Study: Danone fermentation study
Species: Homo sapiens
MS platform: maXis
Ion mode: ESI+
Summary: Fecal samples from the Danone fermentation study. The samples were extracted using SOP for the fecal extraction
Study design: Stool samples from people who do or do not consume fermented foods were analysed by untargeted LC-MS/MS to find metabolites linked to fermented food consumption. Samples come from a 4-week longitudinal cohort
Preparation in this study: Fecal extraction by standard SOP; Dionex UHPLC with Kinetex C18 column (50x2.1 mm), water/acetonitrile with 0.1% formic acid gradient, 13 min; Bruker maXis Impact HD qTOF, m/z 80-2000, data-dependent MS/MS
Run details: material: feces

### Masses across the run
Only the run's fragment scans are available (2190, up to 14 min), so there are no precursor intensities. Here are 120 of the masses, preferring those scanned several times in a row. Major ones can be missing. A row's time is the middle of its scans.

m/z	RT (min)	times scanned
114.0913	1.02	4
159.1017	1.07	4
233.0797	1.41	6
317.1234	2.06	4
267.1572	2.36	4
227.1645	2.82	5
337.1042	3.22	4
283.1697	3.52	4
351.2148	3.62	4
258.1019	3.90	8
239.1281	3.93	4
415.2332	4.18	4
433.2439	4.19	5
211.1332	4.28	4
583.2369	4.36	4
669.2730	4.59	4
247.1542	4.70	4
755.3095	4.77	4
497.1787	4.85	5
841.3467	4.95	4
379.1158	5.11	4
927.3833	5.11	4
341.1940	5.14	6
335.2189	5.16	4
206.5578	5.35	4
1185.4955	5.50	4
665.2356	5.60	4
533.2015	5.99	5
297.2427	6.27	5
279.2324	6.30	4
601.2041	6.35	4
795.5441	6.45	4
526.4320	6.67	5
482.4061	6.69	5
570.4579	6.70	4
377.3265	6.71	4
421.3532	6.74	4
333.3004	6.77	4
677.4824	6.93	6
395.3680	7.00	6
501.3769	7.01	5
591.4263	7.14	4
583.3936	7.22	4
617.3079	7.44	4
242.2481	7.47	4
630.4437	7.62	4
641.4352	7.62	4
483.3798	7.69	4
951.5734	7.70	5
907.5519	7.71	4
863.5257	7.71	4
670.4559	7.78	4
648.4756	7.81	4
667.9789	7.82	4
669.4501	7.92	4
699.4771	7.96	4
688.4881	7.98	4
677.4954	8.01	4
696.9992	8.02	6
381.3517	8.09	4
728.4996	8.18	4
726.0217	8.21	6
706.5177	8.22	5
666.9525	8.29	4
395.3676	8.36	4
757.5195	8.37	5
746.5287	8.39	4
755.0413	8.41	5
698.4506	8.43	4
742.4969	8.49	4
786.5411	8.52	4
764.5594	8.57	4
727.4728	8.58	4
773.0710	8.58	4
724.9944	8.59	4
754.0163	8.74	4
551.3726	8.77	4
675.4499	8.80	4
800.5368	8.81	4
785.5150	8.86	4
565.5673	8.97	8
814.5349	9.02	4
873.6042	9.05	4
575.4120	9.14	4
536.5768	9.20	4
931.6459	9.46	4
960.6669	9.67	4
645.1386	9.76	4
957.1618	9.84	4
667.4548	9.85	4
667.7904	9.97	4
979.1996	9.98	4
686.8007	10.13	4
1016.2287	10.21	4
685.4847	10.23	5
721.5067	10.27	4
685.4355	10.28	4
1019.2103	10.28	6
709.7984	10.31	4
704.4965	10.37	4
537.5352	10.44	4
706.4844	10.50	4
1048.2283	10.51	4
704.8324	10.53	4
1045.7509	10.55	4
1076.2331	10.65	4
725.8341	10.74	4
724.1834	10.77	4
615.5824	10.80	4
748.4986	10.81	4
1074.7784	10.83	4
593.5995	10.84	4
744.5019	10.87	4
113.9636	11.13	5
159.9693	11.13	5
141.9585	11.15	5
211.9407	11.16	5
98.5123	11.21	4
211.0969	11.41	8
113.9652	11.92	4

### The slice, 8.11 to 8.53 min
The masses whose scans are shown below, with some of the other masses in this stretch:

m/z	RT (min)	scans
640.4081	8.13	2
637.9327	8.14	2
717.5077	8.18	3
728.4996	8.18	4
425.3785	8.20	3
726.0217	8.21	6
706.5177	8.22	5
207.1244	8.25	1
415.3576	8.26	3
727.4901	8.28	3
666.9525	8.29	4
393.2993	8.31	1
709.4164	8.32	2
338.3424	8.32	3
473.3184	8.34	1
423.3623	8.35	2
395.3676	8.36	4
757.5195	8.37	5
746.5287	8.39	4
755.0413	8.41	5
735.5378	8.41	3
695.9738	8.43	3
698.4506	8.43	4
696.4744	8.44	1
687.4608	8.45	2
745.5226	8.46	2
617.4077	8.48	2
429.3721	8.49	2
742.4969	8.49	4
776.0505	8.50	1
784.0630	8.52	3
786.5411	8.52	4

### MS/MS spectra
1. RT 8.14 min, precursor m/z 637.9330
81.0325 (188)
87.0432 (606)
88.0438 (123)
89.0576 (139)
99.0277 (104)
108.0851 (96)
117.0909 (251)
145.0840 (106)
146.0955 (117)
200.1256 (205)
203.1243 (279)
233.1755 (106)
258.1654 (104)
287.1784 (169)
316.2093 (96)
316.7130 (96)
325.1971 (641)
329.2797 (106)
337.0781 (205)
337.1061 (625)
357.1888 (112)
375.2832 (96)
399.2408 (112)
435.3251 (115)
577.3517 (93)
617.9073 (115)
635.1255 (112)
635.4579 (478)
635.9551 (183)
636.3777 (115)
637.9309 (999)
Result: Small ions: 146.0955 C10H12N+, 117.0909 C6H13O2+, 87.0432 C4H7O2+.

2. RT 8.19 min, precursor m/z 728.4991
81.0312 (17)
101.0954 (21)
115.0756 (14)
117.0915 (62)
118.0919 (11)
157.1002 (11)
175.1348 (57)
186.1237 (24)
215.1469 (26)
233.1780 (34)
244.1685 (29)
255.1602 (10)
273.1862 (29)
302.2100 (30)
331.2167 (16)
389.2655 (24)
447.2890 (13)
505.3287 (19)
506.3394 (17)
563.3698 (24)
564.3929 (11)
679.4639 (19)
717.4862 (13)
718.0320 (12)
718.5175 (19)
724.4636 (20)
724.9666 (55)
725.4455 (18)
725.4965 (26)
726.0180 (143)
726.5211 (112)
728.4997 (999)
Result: Small ions: 157.1002 C12H13+, 117.0915 C6H13O2+, 115.0756 C6H11O2+.

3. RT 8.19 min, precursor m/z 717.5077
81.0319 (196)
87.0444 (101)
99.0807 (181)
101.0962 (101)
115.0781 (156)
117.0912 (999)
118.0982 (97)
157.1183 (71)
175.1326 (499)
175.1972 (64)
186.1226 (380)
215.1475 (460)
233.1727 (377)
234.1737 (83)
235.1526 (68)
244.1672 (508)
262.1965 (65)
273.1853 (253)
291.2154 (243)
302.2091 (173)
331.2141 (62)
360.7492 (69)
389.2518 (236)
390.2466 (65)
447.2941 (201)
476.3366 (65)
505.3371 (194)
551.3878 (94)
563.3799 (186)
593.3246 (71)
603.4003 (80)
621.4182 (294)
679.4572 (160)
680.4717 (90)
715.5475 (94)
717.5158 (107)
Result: Small ions: 118.0982 C4H12N3O+, 117.0912 C6H13O2+, 101.0962 C6H13O+, 99.0807 C6H11O+, 87.0444 C4H7O2+.

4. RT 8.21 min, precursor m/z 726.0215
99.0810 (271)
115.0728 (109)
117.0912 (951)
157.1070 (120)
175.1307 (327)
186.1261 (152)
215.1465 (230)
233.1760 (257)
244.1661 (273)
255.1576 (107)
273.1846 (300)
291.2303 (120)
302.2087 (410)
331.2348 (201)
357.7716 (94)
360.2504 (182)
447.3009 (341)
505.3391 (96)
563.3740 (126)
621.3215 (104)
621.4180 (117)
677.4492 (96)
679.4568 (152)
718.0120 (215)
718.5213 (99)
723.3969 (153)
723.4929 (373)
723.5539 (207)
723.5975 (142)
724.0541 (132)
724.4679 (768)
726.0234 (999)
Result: Small ions: 117.0912 C6H13O2+, 99.0810 C6H11O+.

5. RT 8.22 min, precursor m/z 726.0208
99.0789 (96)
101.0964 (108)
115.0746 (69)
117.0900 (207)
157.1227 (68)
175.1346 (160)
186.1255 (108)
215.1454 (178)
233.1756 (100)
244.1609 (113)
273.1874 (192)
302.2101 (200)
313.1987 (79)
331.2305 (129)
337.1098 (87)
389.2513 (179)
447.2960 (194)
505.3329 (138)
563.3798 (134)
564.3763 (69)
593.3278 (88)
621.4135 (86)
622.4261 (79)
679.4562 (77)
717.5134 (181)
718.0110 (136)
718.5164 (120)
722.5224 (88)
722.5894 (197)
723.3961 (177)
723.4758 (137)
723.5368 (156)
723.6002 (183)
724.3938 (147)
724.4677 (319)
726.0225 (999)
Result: Small ions: 157.1227 C9H17O2+, 101.0964 C6H13O+.

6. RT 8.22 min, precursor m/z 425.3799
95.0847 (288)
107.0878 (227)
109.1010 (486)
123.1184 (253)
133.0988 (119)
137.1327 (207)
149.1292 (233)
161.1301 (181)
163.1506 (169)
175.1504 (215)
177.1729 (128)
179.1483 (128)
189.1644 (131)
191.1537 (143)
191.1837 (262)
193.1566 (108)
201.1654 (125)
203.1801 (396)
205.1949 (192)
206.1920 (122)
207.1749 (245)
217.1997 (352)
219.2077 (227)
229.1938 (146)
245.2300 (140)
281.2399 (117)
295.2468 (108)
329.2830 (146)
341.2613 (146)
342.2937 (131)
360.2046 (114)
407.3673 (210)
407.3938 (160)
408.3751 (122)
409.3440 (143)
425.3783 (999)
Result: Tentative composition C30H49O+.

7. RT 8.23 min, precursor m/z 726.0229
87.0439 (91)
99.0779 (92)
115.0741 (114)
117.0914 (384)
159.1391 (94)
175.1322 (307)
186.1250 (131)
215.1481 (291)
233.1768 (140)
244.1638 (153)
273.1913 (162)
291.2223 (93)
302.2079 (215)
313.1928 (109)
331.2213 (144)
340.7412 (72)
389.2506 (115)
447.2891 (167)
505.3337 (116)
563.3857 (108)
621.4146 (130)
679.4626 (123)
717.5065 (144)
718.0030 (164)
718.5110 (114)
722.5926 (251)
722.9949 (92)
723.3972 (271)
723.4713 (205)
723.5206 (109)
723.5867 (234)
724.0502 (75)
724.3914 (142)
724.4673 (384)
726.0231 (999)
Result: Small ions: 117.0914 C6H13O2+, 87.0439 C4H7O2+.

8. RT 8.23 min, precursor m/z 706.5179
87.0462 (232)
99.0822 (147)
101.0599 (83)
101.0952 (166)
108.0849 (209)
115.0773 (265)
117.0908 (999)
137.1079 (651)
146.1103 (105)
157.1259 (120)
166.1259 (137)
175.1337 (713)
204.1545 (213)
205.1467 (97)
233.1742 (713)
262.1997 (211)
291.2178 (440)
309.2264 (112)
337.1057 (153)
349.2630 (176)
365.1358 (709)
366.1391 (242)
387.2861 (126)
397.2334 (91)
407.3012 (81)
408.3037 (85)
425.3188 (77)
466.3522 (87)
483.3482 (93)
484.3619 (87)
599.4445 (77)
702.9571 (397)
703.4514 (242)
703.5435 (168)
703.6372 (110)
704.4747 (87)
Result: Small ions: 137.1079 C8H13N2+, 101.0599 C5H9O2+.

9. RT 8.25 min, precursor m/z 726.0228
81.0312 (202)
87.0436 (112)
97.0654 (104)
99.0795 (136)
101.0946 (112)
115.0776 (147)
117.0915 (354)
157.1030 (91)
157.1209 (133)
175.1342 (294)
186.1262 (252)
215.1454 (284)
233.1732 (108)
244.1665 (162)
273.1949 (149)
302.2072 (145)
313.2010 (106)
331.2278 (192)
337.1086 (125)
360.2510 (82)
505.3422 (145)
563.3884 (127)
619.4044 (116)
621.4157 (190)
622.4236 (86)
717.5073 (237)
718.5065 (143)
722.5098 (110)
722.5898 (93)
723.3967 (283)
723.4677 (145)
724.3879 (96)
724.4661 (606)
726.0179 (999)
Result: Small ions: 117.0915 C6H13O2+, 97.0654 C6H9O+, 87.0436 C4H7O2+.

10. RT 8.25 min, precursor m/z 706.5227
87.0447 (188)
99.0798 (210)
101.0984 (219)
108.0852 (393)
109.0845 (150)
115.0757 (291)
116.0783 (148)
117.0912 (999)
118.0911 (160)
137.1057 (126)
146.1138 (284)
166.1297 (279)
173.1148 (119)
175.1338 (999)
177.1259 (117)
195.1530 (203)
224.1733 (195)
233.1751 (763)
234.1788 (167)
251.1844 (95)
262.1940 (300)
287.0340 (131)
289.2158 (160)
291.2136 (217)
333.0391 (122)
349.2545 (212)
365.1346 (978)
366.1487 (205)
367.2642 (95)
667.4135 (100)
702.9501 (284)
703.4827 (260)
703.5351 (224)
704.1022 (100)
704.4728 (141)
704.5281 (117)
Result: Small ions: 117.0912 C6H13O2+, 115.0757 C6H11O2+, 87.0447 C4H7O2+.

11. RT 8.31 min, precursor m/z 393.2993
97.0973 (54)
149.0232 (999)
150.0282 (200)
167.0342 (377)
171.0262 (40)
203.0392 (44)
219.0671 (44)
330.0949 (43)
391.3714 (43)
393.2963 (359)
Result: Tentative composition C24H41O4+. This scan alone may not settle the call. Estimated probability 0.77.
Peak assignments: m/z 393.2963 C24H41O4+ (precursor); m/z 167.0342 C8H7O4+; m/z 149.0232 C8H5O3+

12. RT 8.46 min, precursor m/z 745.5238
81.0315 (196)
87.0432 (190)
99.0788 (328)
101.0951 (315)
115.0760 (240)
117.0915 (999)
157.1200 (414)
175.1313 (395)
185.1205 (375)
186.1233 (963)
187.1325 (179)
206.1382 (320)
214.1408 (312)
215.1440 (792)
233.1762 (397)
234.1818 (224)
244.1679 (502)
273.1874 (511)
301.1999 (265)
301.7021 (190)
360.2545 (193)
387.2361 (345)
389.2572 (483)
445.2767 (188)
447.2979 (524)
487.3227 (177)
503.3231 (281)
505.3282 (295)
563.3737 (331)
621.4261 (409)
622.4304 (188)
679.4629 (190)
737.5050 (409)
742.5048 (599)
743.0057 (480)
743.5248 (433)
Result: Small ions: 117.0915 C6H13O2+, 115.0760 C6H11O2+, 87.0432 C4H7O2+.

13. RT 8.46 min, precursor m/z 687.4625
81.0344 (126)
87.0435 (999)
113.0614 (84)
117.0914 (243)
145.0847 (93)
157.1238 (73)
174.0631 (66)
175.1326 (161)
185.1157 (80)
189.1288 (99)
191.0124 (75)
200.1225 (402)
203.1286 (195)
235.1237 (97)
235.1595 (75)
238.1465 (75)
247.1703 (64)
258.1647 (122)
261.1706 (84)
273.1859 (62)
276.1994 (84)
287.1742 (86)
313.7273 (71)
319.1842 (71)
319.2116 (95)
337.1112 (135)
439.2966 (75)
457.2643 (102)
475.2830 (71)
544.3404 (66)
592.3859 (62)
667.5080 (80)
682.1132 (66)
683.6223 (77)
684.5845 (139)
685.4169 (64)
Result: Small ions: 117.0914 C6H13O2+, 87.0435 C4H7O2+.

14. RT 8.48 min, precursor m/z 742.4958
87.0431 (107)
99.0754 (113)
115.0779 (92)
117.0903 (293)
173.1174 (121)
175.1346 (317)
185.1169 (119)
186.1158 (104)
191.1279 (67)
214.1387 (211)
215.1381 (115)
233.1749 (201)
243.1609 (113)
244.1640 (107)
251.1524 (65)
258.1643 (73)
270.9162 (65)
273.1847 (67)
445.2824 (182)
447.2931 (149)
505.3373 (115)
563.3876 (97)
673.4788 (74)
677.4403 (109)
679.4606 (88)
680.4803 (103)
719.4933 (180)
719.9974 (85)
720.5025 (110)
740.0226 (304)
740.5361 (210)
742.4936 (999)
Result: Small ions: 173.1174 C9H17O3+, 87.0431 C4H7O2+.

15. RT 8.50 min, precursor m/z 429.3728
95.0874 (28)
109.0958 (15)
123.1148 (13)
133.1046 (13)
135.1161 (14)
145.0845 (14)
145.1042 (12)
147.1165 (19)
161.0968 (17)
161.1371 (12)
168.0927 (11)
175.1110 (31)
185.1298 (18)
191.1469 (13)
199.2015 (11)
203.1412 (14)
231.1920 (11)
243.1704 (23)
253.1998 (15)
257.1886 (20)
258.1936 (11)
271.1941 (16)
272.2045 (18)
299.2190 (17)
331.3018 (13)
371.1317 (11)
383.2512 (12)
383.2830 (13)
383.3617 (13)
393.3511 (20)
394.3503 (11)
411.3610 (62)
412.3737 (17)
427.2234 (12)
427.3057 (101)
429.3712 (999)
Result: Composition C29H49O2+; not identified further.

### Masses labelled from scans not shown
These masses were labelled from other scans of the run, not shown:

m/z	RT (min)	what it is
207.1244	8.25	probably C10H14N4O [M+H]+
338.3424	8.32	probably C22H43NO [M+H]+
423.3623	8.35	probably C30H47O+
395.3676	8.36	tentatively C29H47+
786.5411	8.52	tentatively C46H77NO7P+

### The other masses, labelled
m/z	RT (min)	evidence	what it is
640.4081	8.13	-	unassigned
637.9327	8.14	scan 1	unassigned
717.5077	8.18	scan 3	unassigned
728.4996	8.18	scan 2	unassigned
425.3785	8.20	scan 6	tentatively C30H49O+
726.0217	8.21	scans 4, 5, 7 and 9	unassigned
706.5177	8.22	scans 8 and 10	unassigned
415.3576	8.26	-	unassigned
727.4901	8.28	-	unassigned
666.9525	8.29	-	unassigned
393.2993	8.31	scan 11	tentatively C24H41O4+
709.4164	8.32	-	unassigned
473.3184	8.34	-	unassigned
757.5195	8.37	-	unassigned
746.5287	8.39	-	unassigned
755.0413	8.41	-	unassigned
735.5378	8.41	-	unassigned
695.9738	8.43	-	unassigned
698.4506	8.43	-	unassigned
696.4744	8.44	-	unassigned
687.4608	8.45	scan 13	unassigned
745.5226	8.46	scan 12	unassigned
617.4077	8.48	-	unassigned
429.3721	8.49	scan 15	probably C29H49O2+
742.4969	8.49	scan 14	unassigned
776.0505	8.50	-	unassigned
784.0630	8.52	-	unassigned